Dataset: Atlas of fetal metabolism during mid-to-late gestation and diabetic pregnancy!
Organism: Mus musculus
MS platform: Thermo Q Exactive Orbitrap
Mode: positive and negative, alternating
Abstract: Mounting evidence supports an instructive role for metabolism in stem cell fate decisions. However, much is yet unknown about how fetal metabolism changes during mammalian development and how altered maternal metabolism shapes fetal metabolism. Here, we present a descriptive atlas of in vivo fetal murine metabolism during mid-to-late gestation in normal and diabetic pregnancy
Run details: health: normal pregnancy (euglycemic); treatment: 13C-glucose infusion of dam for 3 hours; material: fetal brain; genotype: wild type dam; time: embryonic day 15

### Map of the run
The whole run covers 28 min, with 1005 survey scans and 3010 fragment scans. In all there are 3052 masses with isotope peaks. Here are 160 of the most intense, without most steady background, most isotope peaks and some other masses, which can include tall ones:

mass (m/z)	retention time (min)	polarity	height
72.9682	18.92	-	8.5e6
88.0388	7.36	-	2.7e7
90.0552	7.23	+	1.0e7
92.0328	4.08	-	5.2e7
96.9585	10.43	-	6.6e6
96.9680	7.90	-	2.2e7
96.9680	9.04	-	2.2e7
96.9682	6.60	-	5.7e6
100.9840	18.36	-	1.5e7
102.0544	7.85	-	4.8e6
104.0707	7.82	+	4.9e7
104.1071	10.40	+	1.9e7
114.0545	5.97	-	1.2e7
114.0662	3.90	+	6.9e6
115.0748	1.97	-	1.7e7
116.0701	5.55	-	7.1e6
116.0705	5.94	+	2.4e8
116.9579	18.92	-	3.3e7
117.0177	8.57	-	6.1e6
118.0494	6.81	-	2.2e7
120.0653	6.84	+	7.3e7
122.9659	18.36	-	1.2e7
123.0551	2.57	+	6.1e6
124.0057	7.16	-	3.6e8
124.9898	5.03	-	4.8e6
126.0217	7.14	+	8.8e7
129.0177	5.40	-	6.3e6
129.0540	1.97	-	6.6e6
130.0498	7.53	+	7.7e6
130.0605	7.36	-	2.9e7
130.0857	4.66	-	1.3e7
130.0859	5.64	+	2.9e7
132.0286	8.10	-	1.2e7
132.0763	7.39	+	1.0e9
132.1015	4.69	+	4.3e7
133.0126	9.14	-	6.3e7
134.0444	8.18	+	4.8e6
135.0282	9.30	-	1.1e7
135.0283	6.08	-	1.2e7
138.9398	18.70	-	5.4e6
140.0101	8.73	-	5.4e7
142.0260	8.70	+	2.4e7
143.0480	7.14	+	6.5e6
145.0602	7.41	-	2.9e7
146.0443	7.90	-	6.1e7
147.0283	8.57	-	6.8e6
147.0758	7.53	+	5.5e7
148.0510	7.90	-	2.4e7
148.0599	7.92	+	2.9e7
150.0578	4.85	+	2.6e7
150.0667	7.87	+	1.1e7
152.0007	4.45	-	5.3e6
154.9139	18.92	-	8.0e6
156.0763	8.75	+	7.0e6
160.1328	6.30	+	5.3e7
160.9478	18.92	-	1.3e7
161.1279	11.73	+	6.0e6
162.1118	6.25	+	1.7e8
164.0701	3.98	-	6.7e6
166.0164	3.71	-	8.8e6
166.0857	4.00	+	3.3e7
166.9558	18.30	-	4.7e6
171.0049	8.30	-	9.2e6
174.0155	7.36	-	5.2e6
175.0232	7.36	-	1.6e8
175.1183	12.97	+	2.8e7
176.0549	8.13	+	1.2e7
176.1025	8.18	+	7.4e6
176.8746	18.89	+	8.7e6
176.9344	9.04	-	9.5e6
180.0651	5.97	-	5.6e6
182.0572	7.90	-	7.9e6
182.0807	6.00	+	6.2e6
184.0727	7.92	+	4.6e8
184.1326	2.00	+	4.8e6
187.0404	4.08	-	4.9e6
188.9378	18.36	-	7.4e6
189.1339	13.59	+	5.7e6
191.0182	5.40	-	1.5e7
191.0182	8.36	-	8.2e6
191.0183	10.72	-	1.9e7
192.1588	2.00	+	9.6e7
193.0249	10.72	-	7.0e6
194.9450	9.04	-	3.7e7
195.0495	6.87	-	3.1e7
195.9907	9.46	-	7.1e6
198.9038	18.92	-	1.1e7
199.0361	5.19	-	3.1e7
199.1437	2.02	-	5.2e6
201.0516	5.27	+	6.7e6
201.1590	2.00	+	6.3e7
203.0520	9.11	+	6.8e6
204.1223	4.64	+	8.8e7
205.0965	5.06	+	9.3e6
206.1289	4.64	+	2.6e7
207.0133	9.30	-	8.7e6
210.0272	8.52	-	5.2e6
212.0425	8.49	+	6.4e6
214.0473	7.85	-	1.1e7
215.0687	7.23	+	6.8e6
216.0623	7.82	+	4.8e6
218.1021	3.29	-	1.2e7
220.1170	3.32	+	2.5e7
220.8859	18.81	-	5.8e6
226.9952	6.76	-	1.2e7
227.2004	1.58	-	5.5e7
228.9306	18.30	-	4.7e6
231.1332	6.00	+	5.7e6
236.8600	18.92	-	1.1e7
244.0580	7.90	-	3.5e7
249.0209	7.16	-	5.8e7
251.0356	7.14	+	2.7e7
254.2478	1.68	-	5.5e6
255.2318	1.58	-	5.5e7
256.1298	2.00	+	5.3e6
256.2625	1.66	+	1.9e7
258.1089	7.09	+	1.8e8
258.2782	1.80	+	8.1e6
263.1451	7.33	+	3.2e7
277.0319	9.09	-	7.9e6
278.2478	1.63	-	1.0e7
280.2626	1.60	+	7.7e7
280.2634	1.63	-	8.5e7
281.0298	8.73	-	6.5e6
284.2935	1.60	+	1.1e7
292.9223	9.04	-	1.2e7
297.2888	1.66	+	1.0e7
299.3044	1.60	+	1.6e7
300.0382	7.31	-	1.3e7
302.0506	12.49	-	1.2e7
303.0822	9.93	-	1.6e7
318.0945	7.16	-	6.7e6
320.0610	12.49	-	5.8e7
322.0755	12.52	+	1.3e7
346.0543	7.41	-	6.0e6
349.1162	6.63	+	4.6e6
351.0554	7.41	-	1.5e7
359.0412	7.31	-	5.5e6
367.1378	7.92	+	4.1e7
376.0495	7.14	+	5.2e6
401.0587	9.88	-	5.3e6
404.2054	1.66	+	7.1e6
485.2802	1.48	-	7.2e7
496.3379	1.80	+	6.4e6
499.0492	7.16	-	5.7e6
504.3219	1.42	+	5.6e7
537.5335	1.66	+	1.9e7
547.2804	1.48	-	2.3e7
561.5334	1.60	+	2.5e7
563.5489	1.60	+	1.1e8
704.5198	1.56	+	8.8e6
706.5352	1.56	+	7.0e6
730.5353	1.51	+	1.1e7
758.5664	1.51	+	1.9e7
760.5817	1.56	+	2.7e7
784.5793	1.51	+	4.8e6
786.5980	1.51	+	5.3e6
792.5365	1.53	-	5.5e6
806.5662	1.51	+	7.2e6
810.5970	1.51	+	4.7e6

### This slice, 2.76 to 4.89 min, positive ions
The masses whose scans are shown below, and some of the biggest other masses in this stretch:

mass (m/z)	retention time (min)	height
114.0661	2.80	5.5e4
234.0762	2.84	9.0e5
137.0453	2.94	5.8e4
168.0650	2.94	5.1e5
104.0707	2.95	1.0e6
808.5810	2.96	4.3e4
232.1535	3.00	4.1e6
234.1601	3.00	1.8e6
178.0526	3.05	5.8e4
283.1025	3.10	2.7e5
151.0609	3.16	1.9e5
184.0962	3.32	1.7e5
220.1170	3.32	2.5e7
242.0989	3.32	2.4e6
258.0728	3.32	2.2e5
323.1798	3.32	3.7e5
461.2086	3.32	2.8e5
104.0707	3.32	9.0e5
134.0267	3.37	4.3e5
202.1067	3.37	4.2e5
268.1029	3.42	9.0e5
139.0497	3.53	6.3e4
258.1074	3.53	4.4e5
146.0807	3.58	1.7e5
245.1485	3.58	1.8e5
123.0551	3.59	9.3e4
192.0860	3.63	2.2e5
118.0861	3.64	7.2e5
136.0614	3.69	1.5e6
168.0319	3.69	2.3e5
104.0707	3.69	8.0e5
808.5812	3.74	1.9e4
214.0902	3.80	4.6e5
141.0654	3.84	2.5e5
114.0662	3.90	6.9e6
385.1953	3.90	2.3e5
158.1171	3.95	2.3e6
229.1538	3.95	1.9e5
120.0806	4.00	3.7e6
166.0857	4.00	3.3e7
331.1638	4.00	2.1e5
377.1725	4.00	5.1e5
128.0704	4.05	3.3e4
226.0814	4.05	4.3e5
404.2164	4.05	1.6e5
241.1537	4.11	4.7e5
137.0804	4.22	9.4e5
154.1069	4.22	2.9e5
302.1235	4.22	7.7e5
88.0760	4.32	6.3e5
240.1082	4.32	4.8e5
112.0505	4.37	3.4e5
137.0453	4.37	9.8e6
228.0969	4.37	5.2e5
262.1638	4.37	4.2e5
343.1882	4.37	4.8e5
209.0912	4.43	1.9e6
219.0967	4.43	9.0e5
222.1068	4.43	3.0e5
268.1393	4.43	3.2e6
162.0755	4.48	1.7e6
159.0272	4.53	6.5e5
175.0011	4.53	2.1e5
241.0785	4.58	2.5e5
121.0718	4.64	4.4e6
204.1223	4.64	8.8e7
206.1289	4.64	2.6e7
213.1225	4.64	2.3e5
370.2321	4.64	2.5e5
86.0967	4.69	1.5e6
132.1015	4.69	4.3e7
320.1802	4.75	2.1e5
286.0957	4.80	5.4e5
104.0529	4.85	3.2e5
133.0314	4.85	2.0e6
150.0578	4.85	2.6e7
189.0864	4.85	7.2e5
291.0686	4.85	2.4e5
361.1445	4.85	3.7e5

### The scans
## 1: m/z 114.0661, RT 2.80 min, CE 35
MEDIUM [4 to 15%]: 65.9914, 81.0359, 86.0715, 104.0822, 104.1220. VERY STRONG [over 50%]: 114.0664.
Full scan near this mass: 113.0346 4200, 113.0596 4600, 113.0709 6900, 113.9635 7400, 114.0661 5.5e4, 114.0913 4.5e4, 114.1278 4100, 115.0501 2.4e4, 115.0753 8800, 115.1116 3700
Composition C4H8N3O+; not identified further. A better scan would help confirm this. The spectrum may be mixed.

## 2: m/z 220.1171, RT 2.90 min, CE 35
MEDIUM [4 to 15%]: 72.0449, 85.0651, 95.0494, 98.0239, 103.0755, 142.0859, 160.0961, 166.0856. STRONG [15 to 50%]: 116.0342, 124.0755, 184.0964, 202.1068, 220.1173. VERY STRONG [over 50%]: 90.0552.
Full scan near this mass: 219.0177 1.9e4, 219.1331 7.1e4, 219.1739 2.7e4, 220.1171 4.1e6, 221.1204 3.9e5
pantothenic acid, C9H17NO5, [M+H]+, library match (level 2). SMILES CC(C)(CO)C(O)C(=O)NCCC(=O)O.
Peak formulas, by exact mass:
72.0449 C3H6NO+
85.0651 C5H9O+
90.0552 C3H8NO2+
95.0494 C6H7O+
98.0239 C4H4NO2+
103.0755 C5H11O2+
116.0342 C4H6NO3+
124.0755 C7H10NO+
142.0859 C7H12NO2+
160.0961 C7H14NO3+
166.0856 C9H12NO2+
184.0964 C9H14NO3+
202.1068 C9H16NO4+
220.1173 C9H18NO5+ precursor

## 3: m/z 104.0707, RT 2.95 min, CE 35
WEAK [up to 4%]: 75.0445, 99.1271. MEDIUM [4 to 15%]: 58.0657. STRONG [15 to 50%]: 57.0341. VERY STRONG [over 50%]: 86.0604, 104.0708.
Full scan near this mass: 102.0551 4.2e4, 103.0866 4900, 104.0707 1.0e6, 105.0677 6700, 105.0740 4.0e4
Tentatively 3-aminoisobutanoic acid, CC(CN)C(=O)O or a related isomer (C4H9NO2, [M+H]+). Confidence 0.70.
Peak formulas, by exact mass:
57.0341 C3H5O+
58.0657 C3H8N+
86.0604 C4H8NO+
104.0708 C4H10NO2+ precursor
Ranked candidates for C4H9NO2 [M+H]+:
3-aminoisobutanoic acid, CC(CN)C(=O)O (0.40)
other (0.60)

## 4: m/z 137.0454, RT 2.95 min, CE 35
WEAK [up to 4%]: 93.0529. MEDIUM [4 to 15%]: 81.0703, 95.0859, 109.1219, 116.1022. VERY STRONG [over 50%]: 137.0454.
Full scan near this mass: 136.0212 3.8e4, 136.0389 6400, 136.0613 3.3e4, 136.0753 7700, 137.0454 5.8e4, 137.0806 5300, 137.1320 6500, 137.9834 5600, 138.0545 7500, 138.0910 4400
Tentative composition C5H5N4O+.

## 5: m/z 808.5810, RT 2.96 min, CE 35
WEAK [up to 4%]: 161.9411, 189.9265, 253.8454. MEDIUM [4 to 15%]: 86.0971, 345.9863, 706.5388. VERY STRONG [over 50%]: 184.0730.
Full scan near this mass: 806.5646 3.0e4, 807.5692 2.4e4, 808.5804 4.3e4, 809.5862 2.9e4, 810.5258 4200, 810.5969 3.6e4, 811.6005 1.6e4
C46H83NO8P+; most likely C46H82NO8P as [M+H]+. No structure assigned. Confidence 0.73. Likely class: Glycerophospholipids.
Peak formulas, by exact mass:
86.0971 C5H12N+
184.0730 C5H15NO4P+

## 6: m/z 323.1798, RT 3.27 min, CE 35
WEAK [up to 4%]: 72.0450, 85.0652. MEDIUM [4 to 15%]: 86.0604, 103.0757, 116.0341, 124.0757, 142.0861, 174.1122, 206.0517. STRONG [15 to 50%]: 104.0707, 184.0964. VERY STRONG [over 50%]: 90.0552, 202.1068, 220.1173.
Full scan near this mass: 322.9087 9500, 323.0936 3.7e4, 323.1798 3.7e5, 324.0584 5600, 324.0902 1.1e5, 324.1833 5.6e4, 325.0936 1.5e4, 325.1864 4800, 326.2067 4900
Small ions: 124.0757 C7H10NO+, 116.0341 C4H6NO3+, 104.0707 C4H10NO2+, 103.0757 C5H11O2+, 90.0552 C3H8NO2+, 86.0604 C4H8NO+. Ranked ion formulas (unconfirmed): C13H27N2O7+ 0.43.

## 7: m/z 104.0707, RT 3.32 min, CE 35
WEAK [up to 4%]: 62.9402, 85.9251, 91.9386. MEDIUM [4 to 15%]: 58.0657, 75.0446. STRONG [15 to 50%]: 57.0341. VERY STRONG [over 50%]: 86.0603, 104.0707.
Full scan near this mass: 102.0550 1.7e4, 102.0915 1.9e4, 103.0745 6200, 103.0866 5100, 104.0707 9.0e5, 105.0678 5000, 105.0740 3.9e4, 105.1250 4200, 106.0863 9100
Tentatively 3-aminoisobutanoic acid, CC(CN)C(=O)O or a related isomer (C4H9NO2, [M+H]+). Confidence 0.70.
Peak formulas, by exact mass:
57.0341 C3H5O+
58.0657 C3H8N+
75.0446 C3H7O2+
86.0603 C4H8NO+
104.0707 C4H10NO2+ precursor
Ranked candidates for C4H9NO2 [M+H]+:
3-aminoisobutanoic acid, CC(CN)C(=O)O (0.40)
other (0.60)

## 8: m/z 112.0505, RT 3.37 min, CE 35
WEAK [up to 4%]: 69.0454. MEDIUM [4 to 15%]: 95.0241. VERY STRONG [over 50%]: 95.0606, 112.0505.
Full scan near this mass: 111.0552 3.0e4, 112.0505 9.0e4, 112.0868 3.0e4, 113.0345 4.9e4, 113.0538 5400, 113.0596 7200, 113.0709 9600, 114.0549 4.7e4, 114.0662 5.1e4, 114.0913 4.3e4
Composition C4H6N3O+; not identified further.

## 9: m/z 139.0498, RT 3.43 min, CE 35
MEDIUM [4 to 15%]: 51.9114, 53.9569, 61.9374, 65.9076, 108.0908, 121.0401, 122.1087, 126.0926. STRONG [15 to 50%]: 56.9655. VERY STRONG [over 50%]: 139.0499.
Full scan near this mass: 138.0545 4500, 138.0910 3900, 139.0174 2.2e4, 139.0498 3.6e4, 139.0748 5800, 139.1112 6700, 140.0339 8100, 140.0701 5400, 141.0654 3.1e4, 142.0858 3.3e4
Tentative composition C6H7N2O2+.

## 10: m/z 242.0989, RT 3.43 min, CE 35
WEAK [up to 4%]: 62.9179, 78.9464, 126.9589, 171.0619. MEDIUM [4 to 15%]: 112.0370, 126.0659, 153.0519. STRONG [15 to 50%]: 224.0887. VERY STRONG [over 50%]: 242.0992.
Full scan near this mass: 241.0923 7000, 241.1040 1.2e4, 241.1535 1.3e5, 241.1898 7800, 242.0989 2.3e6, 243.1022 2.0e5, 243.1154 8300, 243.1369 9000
This mass peaks at the same time as that of scan 2, and the two masses fit one molecule, C9H17NO5, as [M+H]+ there and [M+Na]+ here. Tentatively pantothenic acid, CC(C)(CO)C(O)C(=O)NCCC(=O)O (C9H17NO5, [M+Na]+). Confidence 0.60.
Peak formulas, by exact mass:
112.0370 C3H7NNaO2+
153.0519 C6H10NaO3+
171.0619 C6H12NaO4+
224.0887 C9H15NNaO4+
242.0992 C9H17NNaO5+ precursor
Ranked candidates for C9H17NO5 [M+Na]+:
pantothenic acid, CC(C)(CO)C(O)C(=O)NCCC(=O)O (0.60)
CC(C)(CO)C(O)C(=O)OCCC(N)=O (0.07)
3-[(2,4-dihydroxy-4-methylpentanoyl)amino]propanoic acid, CC(C)(O)CC(O)C(=O)NCCC(=O)O (0.05)
2-[(2,4-dihydroxy-3,3-dimethylbutanoyl)amino]propanoic acid, CC(NC(=O)C(O)C(C)(C)CO)C(=O)O (0.03)
other (0.25)

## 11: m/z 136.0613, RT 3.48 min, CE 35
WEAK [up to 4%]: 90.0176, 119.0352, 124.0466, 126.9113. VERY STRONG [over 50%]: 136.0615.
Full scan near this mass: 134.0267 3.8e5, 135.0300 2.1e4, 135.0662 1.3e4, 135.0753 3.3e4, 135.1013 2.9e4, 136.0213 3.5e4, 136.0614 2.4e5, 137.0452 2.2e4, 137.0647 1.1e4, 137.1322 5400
Tentative composition C5H6N5+.

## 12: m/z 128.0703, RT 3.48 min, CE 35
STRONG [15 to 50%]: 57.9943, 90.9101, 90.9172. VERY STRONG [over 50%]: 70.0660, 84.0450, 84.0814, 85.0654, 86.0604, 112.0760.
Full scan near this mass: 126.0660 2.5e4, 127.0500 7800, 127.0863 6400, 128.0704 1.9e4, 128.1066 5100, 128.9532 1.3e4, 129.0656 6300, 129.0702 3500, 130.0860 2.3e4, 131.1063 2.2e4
Tentative composition C6H10NO2+. Confidence 0.86.
Peak formulas, by exact mass:
70.0660 C4H8N+
84.0450 C4H6NO+
84.0814 C5H10N+
85.0654 C5H9O+
86.0604 C4H8NO+

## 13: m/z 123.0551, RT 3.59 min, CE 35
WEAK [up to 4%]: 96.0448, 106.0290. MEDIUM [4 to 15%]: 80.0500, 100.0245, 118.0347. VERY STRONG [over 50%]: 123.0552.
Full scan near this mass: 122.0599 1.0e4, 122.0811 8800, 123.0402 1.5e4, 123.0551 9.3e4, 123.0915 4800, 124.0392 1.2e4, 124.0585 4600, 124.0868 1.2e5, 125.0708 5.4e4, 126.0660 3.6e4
Tentative composition C6H7N2O+.

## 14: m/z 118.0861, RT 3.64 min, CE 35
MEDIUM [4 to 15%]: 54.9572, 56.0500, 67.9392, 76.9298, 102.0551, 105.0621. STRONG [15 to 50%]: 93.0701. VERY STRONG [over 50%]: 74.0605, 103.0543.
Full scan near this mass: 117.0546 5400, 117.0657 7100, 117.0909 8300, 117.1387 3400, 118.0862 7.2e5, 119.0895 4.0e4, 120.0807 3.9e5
Composition C5H12NO2+; not identified further. Much of the strong signal is not assigned to this ion.

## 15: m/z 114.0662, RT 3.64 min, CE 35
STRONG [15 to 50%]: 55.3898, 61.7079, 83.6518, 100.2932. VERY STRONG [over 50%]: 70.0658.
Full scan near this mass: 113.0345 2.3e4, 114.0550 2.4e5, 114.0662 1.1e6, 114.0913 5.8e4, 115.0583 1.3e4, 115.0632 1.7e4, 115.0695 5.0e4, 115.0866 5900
Tentative composition C4H8N3O+. A better scan would help confirm this.

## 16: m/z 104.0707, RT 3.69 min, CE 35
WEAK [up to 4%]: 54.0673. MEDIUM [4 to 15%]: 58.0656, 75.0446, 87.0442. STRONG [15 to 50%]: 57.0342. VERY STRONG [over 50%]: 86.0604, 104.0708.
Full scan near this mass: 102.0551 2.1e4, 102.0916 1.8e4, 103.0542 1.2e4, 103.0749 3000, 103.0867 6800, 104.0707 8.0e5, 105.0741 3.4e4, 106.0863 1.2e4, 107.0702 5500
Tentatively 3-aminoisobutanoic acid, CC(CN)C(=O)O or a related isomer (C4H9NO2, [M+H]+). Confidence 0.70.
Peak formulas, by exact mass:
57.0342 C3H5O+
58.0656 C3H8N+
75.0446 C3H7O2+
86.0604 C4H8NO+
87.0442 C4H7O2+
104.0708 C4H10NO2+ precursor
Ranked candidates for C4H9NO2 [M+H]+:
3-aminoisobutanoic acid, CC(CN)C(=O)O (0.40)
other (0.60)

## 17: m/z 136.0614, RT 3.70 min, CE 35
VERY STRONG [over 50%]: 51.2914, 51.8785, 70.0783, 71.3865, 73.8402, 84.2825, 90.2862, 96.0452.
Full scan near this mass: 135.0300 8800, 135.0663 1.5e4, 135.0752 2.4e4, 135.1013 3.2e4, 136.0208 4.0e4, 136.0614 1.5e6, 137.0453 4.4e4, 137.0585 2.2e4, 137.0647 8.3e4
Tentative composition C5H6N5+. A better scan would help confirm this. Much of the strong signal is not assigned to this ion.

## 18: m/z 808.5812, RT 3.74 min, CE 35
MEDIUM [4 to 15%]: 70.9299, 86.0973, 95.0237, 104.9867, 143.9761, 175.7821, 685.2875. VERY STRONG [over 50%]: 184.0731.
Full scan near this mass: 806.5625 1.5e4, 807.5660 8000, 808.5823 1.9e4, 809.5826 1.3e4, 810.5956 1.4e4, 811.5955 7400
C46H83NO8P+; most likely C46H82NO8P as [M+H]+. No structure assigned. Confidence 0.87. Likely class: Glycerophospholipids.
Peak formulas, by exact mass:
86.0973 C5H12N+
184.0731 C5H15NO4P+

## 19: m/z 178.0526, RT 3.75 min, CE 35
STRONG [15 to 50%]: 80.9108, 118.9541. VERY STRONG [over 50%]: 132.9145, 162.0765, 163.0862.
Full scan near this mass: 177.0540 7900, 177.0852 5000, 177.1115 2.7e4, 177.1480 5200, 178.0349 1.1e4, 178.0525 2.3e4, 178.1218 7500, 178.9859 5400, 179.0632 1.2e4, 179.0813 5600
Tentative composition C6H12NO3S+. Much of the strong signal is not assigned to this ion.

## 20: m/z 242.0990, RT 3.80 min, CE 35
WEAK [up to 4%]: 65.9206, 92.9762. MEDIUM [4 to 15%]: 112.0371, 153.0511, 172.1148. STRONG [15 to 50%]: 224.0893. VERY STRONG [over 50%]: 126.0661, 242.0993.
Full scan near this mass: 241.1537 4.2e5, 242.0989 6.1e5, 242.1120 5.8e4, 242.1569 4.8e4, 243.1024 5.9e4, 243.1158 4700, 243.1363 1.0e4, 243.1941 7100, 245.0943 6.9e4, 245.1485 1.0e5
This mass peaks at the same time as that of scan 2, and the two masses fit one molecule, C9H17NO5, as [M+H]+ there and [M+Na]+ here. That would make the ion C9H17NNaO5+.

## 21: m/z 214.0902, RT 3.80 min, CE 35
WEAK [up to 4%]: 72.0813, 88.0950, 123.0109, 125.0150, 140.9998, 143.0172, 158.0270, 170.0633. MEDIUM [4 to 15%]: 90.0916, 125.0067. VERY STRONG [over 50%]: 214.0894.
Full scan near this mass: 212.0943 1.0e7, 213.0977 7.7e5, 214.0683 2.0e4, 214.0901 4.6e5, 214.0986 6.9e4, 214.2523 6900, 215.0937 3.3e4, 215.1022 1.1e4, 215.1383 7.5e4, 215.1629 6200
Composition C7H18NO4S+; not identified further. The selected precursor is its M+2 isotope peak. Confidence 0.93.

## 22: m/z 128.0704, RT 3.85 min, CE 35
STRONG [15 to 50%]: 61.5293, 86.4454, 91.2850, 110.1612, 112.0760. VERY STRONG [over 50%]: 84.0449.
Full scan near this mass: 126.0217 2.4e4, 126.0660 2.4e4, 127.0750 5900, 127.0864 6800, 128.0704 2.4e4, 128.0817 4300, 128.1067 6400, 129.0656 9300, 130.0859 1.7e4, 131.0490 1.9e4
Composition C6H10NO2+; not identified further. A better scan would help confirm this.

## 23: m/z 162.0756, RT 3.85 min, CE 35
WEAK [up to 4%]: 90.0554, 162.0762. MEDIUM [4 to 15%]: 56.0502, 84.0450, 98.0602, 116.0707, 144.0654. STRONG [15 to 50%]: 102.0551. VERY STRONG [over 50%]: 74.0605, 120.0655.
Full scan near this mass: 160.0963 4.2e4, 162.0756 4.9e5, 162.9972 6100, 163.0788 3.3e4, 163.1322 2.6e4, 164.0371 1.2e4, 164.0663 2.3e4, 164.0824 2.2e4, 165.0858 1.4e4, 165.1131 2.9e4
C6H12NO4+; most likely C6H11NO4 as [M+H]+. No structure assigned. Confidence 0.99. Likely class: Carboxylic acids and derivatives.
Peak formulas, by exact mass:
56.0502 C3H6N+
74.0605 C3H8NO+
84.0450 C4H6NO+
98.0602 C5H8NO+
102.0551 C4H8NO2+
116.0707 C5H10NO2+
120.0655 C4H10NO3+
144.0654 C6H10NO3+
162.0762 C6H12NO4+ precursor
Ranked candidates for C6H11NO4 [M+H]+:
N-acetyl-threonine, CC(=O)NC(C(=O)O)C(C)O (0.35)
other (0.65)

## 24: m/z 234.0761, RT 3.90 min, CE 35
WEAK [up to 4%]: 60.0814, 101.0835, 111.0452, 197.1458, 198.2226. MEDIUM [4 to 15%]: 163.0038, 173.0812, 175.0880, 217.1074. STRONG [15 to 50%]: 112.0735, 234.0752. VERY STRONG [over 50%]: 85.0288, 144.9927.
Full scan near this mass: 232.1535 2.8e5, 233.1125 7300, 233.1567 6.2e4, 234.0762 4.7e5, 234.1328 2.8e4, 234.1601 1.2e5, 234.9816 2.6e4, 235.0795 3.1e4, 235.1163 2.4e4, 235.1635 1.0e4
Tentatively C[N+](C)(CCO)CCCS(=O)(=O)[O-] (C7H17NO4S, [M+Na]+). Confidence 0.57.
Peak formulas, by exact mass:
85.0288 C4H5O2+
112.0735 C4H11NNaO+
144.9927 C3H6NaO3S+
163.0038 C3H8NaO4S+
234.0752 C7H17NNaO4S+ precursor
Ranked candidates for C7H17NO4S [M+Na]+:
C[N+](C)(CCO)CCCS(=O)(=O)[O-] (0.57)
other (0.43)

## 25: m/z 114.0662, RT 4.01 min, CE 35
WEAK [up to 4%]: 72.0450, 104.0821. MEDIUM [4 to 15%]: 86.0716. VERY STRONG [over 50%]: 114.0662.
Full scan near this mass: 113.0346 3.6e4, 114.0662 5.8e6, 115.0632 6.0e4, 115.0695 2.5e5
[M+H]+ of C4H7N3O, probably Creatinine, CN1CC(=O)NC1=N. Confidence 0.71.
Peak formulas, by exact mass:
72.0450 C3H6NO+
86.0716 C3H8N3+
114.0662 C4H8N3O+ precursor
Ranked candidates:
Creatinine, CN1CC(=O)NC1=N as [M+H]+ (0.71)
Creatine, CN(CC(=O)O)C(=N)N as [M+H-H2O]+ (0.05)
other (0.24)

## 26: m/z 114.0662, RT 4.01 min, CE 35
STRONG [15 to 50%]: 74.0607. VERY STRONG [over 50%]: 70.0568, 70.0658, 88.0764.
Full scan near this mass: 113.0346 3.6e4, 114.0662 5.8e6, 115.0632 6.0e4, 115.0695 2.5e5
C4H8N3O+; most likely C4H7N3O as [M+H]+. No structure assigned.

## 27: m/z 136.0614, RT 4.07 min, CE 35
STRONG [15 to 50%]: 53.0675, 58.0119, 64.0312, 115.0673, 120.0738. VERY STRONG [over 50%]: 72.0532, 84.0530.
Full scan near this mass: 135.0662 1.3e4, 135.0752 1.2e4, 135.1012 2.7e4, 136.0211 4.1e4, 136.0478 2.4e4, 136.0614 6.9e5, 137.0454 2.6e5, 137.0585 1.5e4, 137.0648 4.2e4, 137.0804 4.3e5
Tentative composition C5H6N5+. A better scan would help confirm this. Much of the strong signal is not assigned to this ion.

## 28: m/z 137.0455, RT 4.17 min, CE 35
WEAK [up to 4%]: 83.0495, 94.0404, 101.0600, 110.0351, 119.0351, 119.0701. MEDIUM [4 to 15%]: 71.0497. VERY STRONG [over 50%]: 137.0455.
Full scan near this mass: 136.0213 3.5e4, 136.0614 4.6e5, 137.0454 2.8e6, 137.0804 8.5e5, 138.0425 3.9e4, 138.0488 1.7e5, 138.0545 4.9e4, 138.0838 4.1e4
Composition C5H5N4O+; not identified further.

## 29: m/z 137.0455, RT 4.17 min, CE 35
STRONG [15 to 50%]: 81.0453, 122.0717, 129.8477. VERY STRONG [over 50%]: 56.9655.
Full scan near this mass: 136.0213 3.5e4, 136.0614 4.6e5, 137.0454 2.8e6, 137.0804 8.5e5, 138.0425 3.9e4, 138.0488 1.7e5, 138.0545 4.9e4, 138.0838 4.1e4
Tentative composition C5H5N4O+. A better scan would help confirm this. Much of the strong signal is not assigned to this ion.

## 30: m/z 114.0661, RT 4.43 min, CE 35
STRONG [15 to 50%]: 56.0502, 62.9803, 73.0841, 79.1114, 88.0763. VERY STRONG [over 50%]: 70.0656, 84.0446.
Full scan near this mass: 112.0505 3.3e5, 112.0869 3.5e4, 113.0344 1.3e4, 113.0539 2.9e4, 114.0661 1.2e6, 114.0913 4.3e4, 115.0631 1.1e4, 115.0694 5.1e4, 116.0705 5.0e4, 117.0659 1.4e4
Tentative composition C4H8N3O+. A better scan would help confirm this.

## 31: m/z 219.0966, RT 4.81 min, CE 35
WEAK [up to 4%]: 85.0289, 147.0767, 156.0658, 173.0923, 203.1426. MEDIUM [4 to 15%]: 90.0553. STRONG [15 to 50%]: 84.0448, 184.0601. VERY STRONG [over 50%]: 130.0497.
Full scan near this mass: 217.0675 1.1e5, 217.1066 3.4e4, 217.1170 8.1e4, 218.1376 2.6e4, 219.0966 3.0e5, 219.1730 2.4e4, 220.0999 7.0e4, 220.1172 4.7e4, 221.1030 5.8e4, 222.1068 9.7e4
C8H15N2O5+; most likely C8H14N2O5 as [M+H]+. No structure assigned. Confidence 0.98.
Peak formulas, by exact mass:
84.0448 C4H6NO+
90.0553 C3H8NO2+
130.0497 C5H8NO3+
184.0601 C8H10NO4+
Ranked candidates for C8H14N2O5 [M+H]+:
N-lactoylglutamine, CC(O)C(=O)NC(CCC(N)=O)C(=O)O (0.49)
other (0.51)

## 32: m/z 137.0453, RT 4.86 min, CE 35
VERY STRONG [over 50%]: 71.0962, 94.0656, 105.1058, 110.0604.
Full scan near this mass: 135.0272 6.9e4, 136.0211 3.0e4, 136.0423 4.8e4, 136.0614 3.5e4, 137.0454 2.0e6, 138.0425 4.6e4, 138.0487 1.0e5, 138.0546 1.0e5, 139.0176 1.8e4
Tentative composition C5H5N4O+. Much of the strong signal is not assigned to this ion.

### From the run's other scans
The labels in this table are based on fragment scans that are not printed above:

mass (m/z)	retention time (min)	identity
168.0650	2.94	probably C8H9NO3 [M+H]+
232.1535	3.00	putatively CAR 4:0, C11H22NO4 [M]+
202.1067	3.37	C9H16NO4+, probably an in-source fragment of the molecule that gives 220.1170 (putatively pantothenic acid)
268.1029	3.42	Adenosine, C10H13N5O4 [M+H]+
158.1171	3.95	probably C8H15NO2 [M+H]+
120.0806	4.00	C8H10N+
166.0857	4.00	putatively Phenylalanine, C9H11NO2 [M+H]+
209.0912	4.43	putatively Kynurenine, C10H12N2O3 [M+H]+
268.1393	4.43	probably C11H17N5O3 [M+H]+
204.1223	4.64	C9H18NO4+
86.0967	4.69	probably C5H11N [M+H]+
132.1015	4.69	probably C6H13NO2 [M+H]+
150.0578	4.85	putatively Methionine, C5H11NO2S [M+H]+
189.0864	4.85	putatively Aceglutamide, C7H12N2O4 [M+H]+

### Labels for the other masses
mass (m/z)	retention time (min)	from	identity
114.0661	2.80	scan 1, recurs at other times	probably C4H8N3O+ (the spectrum may be mixed) (perhaps background, or a peak's tail)
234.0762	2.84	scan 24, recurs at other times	tentatively C[N+](C)(CCO)CCCS(=O)(=O)[O-], C7H17NO4S [M+Na]+, usually a lab contaminant (perhaps background, or a peak's tail)
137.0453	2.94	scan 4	tentatively C5H5N4O+
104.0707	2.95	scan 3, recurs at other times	tentatively 3-aminoisobutanoic acid or an isomer, C4H9NO2 [M+H]+ (perhaps background, or a peak's tail)
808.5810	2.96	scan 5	probably C46H82NO8P [M+H]+
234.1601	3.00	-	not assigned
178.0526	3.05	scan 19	tentatively C6H12NO3S+ (the spectrum may be mixed)
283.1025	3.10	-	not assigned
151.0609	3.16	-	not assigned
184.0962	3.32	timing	probably [M+H-2H2O]+ of the molecule that gives 220.1170 (putatively pantothenic acid)
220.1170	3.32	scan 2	putatively pantothenic acid, C9H17NO5 [M+H]+
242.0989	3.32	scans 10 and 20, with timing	probably [M+Na]+ of the molecule that gives 220.1170 (putatively pantothenic acid)
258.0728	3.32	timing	probably [M+K]+ of the molecule that gives 220.1170 (putatively pantothenic acid)
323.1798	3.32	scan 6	not assigned
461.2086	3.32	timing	probably [2M+Na]+ of the molecule that gives 220.1170 (putatively pantothenic acid)
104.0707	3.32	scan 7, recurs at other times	tentatively 3-aminoisobutanoic acid or an isomer, C4H9NO2 [M+H]+ (perhaps background, or a peak's tail)
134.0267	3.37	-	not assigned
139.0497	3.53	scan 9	tentatively C6H7N2O2+
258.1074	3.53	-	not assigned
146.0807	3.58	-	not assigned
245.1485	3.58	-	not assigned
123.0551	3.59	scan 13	tentatively C6H7N2O+
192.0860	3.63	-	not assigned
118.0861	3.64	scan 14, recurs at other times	probably C5H12NO2+ (the spectrum may be mixed) (perhaps background, or a peak's tail)
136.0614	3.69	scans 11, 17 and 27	tentatively C5H6N5+
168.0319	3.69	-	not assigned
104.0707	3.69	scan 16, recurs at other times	tentatively 3-aminoisobutanoic acid or an isomer, C4H9NO2 [M+H]+ (perhaps background, or a peak's tail)
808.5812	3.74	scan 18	probably C46H82NO8P [M+H]+
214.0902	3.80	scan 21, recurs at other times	perhaps an isotope peak of C7H18NO4S+ (perhaps background, or a peak's tail)
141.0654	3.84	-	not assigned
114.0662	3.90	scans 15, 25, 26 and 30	likely Creatinine, C4H7N3O [M+H]+
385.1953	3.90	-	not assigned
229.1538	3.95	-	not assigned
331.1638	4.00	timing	probably [2M+H]+ of the molecule that gives 166.0857 (putatively Phenylalanine)
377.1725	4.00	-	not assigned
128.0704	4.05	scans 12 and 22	tentatively C6H10NO2+
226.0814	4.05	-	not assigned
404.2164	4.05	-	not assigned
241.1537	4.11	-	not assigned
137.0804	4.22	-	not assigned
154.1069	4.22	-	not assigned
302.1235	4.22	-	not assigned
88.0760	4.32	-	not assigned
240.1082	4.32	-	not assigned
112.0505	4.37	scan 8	probably C4H6N3O+
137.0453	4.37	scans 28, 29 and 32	probably C5H5N4O+
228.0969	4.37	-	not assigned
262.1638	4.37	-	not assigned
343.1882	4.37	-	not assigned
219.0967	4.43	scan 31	probably C8H14N2O5 [M+H]+
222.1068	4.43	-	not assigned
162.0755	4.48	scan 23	probably C6H11NO4 [M+H]+
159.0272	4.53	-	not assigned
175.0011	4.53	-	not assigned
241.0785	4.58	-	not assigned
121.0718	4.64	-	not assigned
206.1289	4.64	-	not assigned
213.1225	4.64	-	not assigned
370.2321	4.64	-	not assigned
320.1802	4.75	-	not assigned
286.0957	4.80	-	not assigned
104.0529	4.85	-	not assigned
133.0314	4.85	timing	probably [M+H-NH3]+ of the molecule that gives 150.0578 (putatively Methionine)
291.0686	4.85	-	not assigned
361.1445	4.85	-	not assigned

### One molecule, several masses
- At 3.32 min, 6 masses probably come from one molecule, putatively pantothenic acid (C9H17NO5): 220.1170 [M+H]+, 242.0989 [M+Na]+, 258.0728 [M+K]+, 184.0962 [M+H-2H2O]+, 461.2086 [2M+Na]+ and 202.1067 fragment.
- At 4.00 min, 2 masses probably come from one molecule, putatively Phenylalanine (C9H11NO2): 166.0857 [M+H]+ and 331.1638 [2M+H]+.
- At 4.85 min, 2 masses probably come from one molecule, putatively Methionine (C5H11NO2S): 150.0578 [M+H]+ and 133.0314 [M+H-NH3]+.